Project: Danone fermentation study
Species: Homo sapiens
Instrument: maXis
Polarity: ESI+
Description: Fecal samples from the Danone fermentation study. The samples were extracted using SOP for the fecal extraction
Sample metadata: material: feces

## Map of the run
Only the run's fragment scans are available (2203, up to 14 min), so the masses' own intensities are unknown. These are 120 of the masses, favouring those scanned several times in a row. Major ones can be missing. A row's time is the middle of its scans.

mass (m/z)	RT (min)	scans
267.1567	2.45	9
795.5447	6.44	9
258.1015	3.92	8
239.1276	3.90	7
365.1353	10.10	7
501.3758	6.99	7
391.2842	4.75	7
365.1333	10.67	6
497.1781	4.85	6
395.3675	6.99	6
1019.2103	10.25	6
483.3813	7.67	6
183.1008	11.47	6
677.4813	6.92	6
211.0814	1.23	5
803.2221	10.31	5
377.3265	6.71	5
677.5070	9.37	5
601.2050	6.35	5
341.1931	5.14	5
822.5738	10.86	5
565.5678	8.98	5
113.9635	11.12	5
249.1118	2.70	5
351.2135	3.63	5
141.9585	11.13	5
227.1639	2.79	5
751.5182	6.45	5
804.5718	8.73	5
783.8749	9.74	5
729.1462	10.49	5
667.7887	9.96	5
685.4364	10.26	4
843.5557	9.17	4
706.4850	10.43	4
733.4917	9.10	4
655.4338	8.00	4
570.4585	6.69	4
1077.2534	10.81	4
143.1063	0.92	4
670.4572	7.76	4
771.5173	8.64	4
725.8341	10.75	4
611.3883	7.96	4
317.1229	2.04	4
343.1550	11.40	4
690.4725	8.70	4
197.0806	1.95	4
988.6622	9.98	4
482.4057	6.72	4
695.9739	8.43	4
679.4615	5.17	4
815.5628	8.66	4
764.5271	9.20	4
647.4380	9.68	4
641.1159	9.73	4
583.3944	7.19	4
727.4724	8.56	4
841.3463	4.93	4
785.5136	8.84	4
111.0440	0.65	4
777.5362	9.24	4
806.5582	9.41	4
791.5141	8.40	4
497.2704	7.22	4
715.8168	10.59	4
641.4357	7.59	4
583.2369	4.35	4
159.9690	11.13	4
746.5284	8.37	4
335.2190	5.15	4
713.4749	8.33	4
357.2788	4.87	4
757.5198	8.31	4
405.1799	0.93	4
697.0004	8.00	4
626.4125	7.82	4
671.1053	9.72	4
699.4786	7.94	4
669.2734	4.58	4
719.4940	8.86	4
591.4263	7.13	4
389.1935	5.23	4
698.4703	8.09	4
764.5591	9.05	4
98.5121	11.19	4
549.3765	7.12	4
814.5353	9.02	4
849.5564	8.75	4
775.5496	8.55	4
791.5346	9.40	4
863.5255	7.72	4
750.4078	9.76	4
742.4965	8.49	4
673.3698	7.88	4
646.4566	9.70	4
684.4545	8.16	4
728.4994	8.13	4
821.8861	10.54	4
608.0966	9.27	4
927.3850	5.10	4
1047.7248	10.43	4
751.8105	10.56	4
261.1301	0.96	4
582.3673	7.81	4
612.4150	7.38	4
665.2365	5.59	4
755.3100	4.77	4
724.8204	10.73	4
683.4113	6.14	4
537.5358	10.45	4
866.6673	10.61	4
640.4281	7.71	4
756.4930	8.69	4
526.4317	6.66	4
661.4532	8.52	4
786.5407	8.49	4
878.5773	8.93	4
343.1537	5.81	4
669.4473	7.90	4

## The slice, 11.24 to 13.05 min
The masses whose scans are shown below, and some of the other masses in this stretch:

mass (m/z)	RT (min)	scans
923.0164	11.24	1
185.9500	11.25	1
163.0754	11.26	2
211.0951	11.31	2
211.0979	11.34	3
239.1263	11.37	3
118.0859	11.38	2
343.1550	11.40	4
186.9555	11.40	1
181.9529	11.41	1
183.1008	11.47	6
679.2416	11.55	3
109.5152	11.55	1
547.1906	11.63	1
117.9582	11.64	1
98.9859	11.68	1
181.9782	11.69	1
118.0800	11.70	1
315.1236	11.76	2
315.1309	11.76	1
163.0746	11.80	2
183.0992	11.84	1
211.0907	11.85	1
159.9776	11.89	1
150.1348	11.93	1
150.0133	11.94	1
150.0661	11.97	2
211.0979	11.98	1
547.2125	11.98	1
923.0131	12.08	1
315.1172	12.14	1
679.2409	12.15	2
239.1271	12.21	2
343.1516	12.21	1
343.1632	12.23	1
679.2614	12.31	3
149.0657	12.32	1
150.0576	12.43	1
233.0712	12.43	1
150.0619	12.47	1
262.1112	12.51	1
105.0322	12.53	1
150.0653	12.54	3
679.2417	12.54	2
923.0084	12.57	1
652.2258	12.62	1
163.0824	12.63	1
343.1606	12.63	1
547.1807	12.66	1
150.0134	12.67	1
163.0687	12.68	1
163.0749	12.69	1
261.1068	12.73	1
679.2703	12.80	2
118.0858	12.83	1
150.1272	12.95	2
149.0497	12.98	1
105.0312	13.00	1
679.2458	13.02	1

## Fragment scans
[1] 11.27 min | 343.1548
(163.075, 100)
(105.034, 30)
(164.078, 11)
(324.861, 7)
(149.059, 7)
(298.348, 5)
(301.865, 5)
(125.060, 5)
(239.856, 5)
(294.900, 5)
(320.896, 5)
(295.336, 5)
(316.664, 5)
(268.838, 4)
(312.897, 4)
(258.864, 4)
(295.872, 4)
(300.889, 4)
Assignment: Likely Di(propylene glycol) dibenzoate, CC(COCC(C)OC(=O)c1ccccc1)OC(=O)c1ccccc1 or a close isomer (C20H22O5, [M+H]+). (p = 0.75).
Chance of each structure for C20H22O5 [M+H]+:
  Di(propylene glycol) dibenzoate, CC(COCC(C)OC(=O)c1ccccc1)OC(=O)c1ccccc1 49%
  2-(2-benzoyloxypropoxy)propyl benzoate, CC(COC(=O)c1ccccc1)OCC(C)OC(=O)c1ccccc1 7%
  3-(3-benzoyloxypropoxy)propyl benzoate, O=C(OCCCOCCCOC(=O)c1ccccc1)c1ccccc1 6%
  other 38%
Peak assignments:
  163.075 C10H11O2+
  149.059 C9H9O2+
  125.060 C7H9O2+
  105.034 C7H5O+

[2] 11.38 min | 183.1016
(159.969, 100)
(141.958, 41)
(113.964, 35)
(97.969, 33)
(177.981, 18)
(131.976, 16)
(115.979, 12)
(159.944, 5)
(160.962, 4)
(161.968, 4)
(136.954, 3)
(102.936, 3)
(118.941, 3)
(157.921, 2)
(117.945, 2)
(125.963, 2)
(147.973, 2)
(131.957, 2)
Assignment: Reads as inorganic or metal-containing ion. (p = 0.80)

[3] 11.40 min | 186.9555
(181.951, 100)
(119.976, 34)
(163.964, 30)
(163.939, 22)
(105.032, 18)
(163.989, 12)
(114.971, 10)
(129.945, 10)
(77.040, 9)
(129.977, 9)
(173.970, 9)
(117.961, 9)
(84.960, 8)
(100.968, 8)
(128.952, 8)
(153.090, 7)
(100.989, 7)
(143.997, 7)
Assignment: Reads as inorganic or metal-containing ion. (p = 0.65)

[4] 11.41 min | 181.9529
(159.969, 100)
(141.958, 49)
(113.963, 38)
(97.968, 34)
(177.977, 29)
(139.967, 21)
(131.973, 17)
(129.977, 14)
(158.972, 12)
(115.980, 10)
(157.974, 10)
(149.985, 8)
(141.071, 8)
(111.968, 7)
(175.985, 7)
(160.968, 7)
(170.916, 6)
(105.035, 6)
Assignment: Reads as inorganic or metal-containing ion. (p = 0.80)

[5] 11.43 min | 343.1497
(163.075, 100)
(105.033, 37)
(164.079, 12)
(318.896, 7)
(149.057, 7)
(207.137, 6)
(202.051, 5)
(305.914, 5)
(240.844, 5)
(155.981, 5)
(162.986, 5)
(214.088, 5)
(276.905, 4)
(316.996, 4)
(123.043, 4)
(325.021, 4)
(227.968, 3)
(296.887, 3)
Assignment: Tentative composition C19H23N2O2S+. A better scan would help confirm this. (p = 0.64).
Peak assignments:
  214.088 C10H16NO2S+
  207.137 C13H19O2+
  163.075 C10H11O2+
  105.033 C7H5O+

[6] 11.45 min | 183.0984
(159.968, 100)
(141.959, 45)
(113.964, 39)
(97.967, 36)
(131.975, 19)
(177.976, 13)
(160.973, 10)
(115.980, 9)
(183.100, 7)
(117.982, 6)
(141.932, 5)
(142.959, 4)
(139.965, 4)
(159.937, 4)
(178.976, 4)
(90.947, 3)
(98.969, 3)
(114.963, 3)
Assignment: Reads as inorganic or metal-containing ion. (p = 0.80)

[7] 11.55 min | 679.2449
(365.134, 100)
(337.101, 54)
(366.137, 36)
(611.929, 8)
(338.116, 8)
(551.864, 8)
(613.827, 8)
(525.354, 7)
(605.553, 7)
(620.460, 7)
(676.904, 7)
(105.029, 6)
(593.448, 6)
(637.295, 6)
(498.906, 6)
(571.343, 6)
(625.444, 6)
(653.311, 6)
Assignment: Likely formula C35H34N8O5S ([M+H]+, ion C35H35N8O5S+). (p = 0.75).
Chance of each structure for C35H34N8O5S [M+H]+:
  [C-]#[N+]C(=Cc1cc2c(s1)-c1ccc(N(C)CCOC(=O)NCc3ccc(COc4nc(N)nc5nc[nH]c45)cc3)cc1C2(C)C)C(=O)OC 31%
  COC(=O)C(C#N)=Cc1cc2c(s1)-c1ccc(N(C)CCOC(=O)NCc3ccc(COc4nc(N)nc5nc[nH]c45)cc3)cc1C2(C)C 12%
  other 57%
Peak assignments:
  105.029 C2H5N2O3+

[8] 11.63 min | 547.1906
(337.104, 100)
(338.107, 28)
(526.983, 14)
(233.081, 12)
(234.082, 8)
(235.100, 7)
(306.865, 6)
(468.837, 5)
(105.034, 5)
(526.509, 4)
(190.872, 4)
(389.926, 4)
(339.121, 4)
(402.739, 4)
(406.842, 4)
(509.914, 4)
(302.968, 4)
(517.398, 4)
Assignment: Tentative composition C30H31N2O6S+. A better scan would help confirm this. (p = 0.76).
Peak assignments:
  337.104 C24H17S+
  235.100 C10H19O4S+
  233.081 C13H13O4+
  105.034 C7H5O+

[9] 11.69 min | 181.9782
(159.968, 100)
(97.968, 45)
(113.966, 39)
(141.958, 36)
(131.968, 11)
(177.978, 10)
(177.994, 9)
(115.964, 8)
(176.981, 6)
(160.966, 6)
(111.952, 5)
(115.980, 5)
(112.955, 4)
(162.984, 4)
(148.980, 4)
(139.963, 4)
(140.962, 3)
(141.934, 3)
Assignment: Reads as inorganic or metal-containing ion. (p = 0.80)

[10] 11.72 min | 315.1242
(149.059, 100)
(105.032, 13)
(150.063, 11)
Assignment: Likely Diethylene glycol dibenzoate, O=C(OCCOCCOC(=O)c1ccccc1)c1ccccc1 or a close isomer (C18H18O5, [M+H]+). (p = 0.89).
Chance of each structure for C18H18O5 [M+H]+:
  Diethylene glycol dibenzoate, O=C(OCCOCCOC(=O)c1ccccc1)c1ccccc1 42%
  other 58%
Peak assignments:
  149.059 C9H9O2+
  105.032 C7H5O+

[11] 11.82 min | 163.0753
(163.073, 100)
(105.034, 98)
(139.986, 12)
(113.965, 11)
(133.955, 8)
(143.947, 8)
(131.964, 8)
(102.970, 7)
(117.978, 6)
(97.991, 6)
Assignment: Tentative formulas, best first: C10H11O2+, score 0.52. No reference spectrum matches.

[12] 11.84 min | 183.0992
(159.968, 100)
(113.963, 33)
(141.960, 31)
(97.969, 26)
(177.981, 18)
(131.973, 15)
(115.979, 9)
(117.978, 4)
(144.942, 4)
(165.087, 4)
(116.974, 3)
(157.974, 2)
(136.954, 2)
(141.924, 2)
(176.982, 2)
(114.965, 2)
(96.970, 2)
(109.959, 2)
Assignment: Reads as inorganic or metal-containing ion. (p = 0.80)

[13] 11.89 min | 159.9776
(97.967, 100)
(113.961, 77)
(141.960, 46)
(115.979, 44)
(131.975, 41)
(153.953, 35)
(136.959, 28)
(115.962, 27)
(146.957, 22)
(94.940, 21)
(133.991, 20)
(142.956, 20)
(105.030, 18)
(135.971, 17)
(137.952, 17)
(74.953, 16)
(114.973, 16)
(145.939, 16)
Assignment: Reads as inorganic or metal-containing ion. (p = 0.65)

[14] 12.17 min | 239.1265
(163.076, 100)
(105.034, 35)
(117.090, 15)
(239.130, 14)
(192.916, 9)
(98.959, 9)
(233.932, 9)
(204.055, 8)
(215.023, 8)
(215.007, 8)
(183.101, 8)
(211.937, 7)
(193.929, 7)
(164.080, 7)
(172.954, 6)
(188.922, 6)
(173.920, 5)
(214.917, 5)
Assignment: Likely formula C13H18O4 ([M+H]+, ion C13H19O4+). A better scan would help confirm this. (p = 0.81).
Chance of each structure for C13H18O4 [M+H]+:
  1-(2-hydroxypropoxy)propan-2-yl benzoate, CC(O)COCC(C)OC(=O)c1ccccc1 29%
  1-(1-hydroxypropan-2-yloxy)propan-2-yl benzoate, CC(CO)OCC(C)OC(=O)c1ccccc1 6%
  other 65%
Peak assignments:
  239.130 C13H19O4+ precursor
  183.101 C10H15O3+ (loss of C3H4O)
  163.076 C10H11O2+ (loss of C3H8O2)
  117.090 C6H13O2+

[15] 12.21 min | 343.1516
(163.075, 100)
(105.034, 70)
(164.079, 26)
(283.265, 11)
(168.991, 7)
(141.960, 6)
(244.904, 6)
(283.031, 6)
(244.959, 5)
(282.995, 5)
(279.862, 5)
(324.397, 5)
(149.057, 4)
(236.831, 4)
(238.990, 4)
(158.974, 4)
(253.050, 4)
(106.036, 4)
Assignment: Likely Di(propylene glycol) dibenzoate, CC(COCC(C)OC(=O)c1ccccc1)OC(=O)c1ccccc1 or a close isomer (C20H22O5, [M+H]+). A better scan would help confirm this. (p = 0.71).
Chance of each structure for C20H22O5 [M+H]+:
  Di(propylene glycol) dibenzoate, CC(COCC(C)OC(=O)c1ccccc1)OC(=O)c1ccccc1 35%
  2-(2-benzoyloxypropoxy)propyl benzoate, CC(COC(=O)c1ccccc1)OCC(C)OC(=O)c1ccccc1 8%
  3-(3-benzoyloxypropoxy)propyl benzoate, O=C(OCCCOCCCOC(=O)c1ccccc1)c1ccccc1 7%
  2-(1-benzoyloxypropan-2-yloxy)propyl benzoate, CC(COC(=O)c1ccccc1)OC(C)COC(=O)c1ccccc1 6%
  other 44%
Peak assignments:
  163.075 C10H11O2+
  105.034 C7H5O+

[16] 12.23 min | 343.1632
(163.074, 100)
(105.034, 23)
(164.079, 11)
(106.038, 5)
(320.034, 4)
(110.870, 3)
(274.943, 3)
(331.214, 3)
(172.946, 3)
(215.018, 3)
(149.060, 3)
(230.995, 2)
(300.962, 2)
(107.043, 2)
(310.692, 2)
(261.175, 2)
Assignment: Tentative formulas, best first: C19H23N2O4+, score 0.12. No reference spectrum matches.

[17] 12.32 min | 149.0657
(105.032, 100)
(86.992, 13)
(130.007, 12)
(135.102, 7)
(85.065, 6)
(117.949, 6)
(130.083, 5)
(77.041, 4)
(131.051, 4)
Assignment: No formula scored well. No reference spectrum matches.

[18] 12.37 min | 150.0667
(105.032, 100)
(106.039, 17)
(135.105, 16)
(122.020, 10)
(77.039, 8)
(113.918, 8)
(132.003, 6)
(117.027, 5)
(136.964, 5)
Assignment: Ion formula C7H8N3O+; adduct and structure open. A better scan would help confirm this. (p = 0.95).
Chance of each structure for C7H7N3O [M+H]+:
  N-diazenylbenzamide, N=NNC(=O)c1ccccc1 11%
  other 89%
Peak assignments:
  105.032 C5H3N3+•
  77.039 C6H5+ (loss of CH3N3O)

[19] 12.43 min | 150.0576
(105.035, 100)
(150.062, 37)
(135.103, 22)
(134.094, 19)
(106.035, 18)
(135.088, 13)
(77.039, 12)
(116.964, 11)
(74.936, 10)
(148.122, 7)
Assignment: Tentative composition C5H12NO2S+.

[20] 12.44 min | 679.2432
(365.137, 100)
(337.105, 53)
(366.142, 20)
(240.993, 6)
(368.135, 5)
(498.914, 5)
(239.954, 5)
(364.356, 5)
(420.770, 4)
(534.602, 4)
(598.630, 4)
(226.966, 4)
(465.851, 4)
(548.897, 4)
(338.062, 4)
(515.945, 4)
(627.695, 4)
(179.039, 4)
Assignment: Likely formula C35H34N8O5S ([M+H]+, ion C35H35N8O5S+). A better scan would help confirm this. (p = 0.75).
Chance of each structure for C35H34N8O5S [M+H]+:
  [C-]#[N+]C(=Cc1cc2c(s1)-c1ccc(N(C)CCOC(=O)NCc3ccc(COc4nc(N)nc5nc[nH]c45)cc3)cc1C2(C)C)C(=O)OC 21%
  COC(=O)C(C#N)=Cc1cc2c(s1)-c1ccc(N(C)CCOC(=O)NCc3ccc(COc4nc(N)nc5nc[nH]c45)cc3)cc1C2(C)C 9%
  other 70%
Peak assignments:
  368.135 C18H18N5O4+

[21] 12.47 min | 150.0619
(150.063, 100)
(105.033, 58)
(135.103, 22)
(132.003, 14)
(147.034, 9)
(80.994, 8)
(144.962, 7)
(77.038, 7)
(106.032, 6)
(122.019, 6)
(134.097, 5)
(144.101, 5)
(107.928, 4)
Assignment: No formula scored well. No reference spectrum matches.

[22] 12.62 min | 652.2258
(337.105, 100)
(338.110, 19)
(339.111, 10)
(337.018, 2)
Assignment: Ion formula C36H36NaO10+; adduct and structure open. The selected precursor is its M+1 isotope peak. (p = 0.90)

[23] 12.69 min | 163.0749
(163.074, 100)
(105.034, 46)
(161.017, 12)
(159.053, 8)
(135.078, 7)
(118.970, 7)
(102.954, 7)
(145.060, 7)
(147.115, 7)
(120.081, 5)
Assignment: Tentative formulas, best first: C10H11O2+, score 0.57. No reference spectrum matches.

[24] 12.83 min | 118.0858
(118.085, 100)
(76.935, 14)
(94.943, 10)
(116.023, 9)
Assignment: Tentative composition C5H12NO2+. A better scan would help confirm this.

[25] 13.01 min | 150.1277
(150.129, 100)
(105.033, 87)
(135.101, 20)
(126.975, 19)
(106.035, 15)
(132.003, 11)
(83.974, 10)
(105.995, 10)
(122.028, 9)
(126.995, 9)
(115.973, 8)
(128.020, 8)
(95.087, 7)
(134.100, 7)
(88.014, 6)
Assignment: Tentative composition C10H16N+. A better scan would help confirm this.

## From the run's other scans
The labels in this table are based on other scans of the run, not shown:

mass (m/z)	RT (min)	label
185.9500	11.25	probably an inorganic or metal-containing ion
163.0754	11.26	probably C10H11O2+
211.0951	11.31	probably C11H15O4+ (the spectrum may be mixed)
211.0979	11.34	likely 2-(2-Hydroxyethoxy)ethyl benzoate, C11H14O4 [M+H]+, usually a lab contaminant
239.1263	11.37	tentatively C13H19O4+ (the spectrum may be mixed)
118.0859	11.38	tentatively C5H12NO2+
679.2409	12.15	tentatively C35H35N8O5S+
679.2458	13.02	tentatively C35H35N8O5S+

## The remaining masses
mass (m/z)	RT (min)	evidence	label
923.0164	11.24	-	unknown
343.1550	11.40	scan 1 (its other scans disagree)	likely Di(propylene glycol) dibenzoate or an isomer, C20H22O5 [M+H]+, usually a lab contaminant
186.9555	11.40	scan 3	probably an inorganic or metal-containing ion
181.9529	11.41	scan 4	probably an inorganic or metal-containing ion
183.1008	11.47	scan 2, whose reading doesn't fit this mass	unknown
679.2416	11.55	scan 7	probably C35H34N8O5S [M+H]+
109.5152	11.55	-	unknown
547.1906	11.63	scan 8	tentatively C30H31N2O6S+
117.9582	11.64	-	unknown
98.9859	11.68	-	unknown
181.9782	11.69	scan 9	probably an inorganic or metal-containing ion
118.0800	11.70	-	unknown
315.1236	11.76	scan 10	likely Diethylene glycol dibenzoate or an isomer, C18H18O5 [M+H]+, usually a lab contaminant
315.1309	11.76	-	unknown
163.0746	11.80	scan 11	unknown
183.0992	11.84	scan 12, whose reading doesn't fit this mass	unknown
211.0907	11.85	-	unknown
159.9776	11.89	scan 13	probably an inorganic or metal-containing ion
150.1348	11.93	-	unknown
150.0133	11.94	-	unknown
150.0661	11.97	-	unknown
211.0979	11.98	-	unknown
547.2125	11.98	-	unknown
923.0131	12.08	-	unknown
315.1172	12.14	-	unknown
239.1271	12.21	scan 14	probably C13H18O4 [M+H]+
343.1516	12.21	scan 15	likely Di(propylene glycol) dibenzoate or an isomer, C20H22O5 [M+H]+, usually a lab contaminant
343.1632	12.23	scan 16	unknown
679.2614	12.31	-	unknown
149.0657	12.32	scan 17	unknown
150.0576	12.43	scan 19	tentatively C5H12NO2S+
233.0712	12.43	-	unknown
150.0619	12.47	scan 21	unknown
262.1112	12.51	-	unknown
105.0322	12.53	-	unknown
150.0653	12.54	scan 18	probably C7H8N3O+
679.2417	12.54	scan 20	probably C35H34N8O5S [M+H]+
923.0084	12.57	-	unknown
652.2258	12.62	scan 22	perhaps an isotope peak of C36H36NaO10+
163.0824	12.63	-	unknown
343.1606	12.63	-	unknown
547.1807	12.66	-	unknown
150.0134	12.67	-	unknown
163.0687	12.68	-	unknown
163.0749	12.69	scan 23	unknown
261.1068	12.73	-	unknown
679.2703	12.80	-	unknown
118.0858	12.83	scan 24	tentatively C5H12NO2+
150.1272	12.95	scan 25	tentatively C10H16N+
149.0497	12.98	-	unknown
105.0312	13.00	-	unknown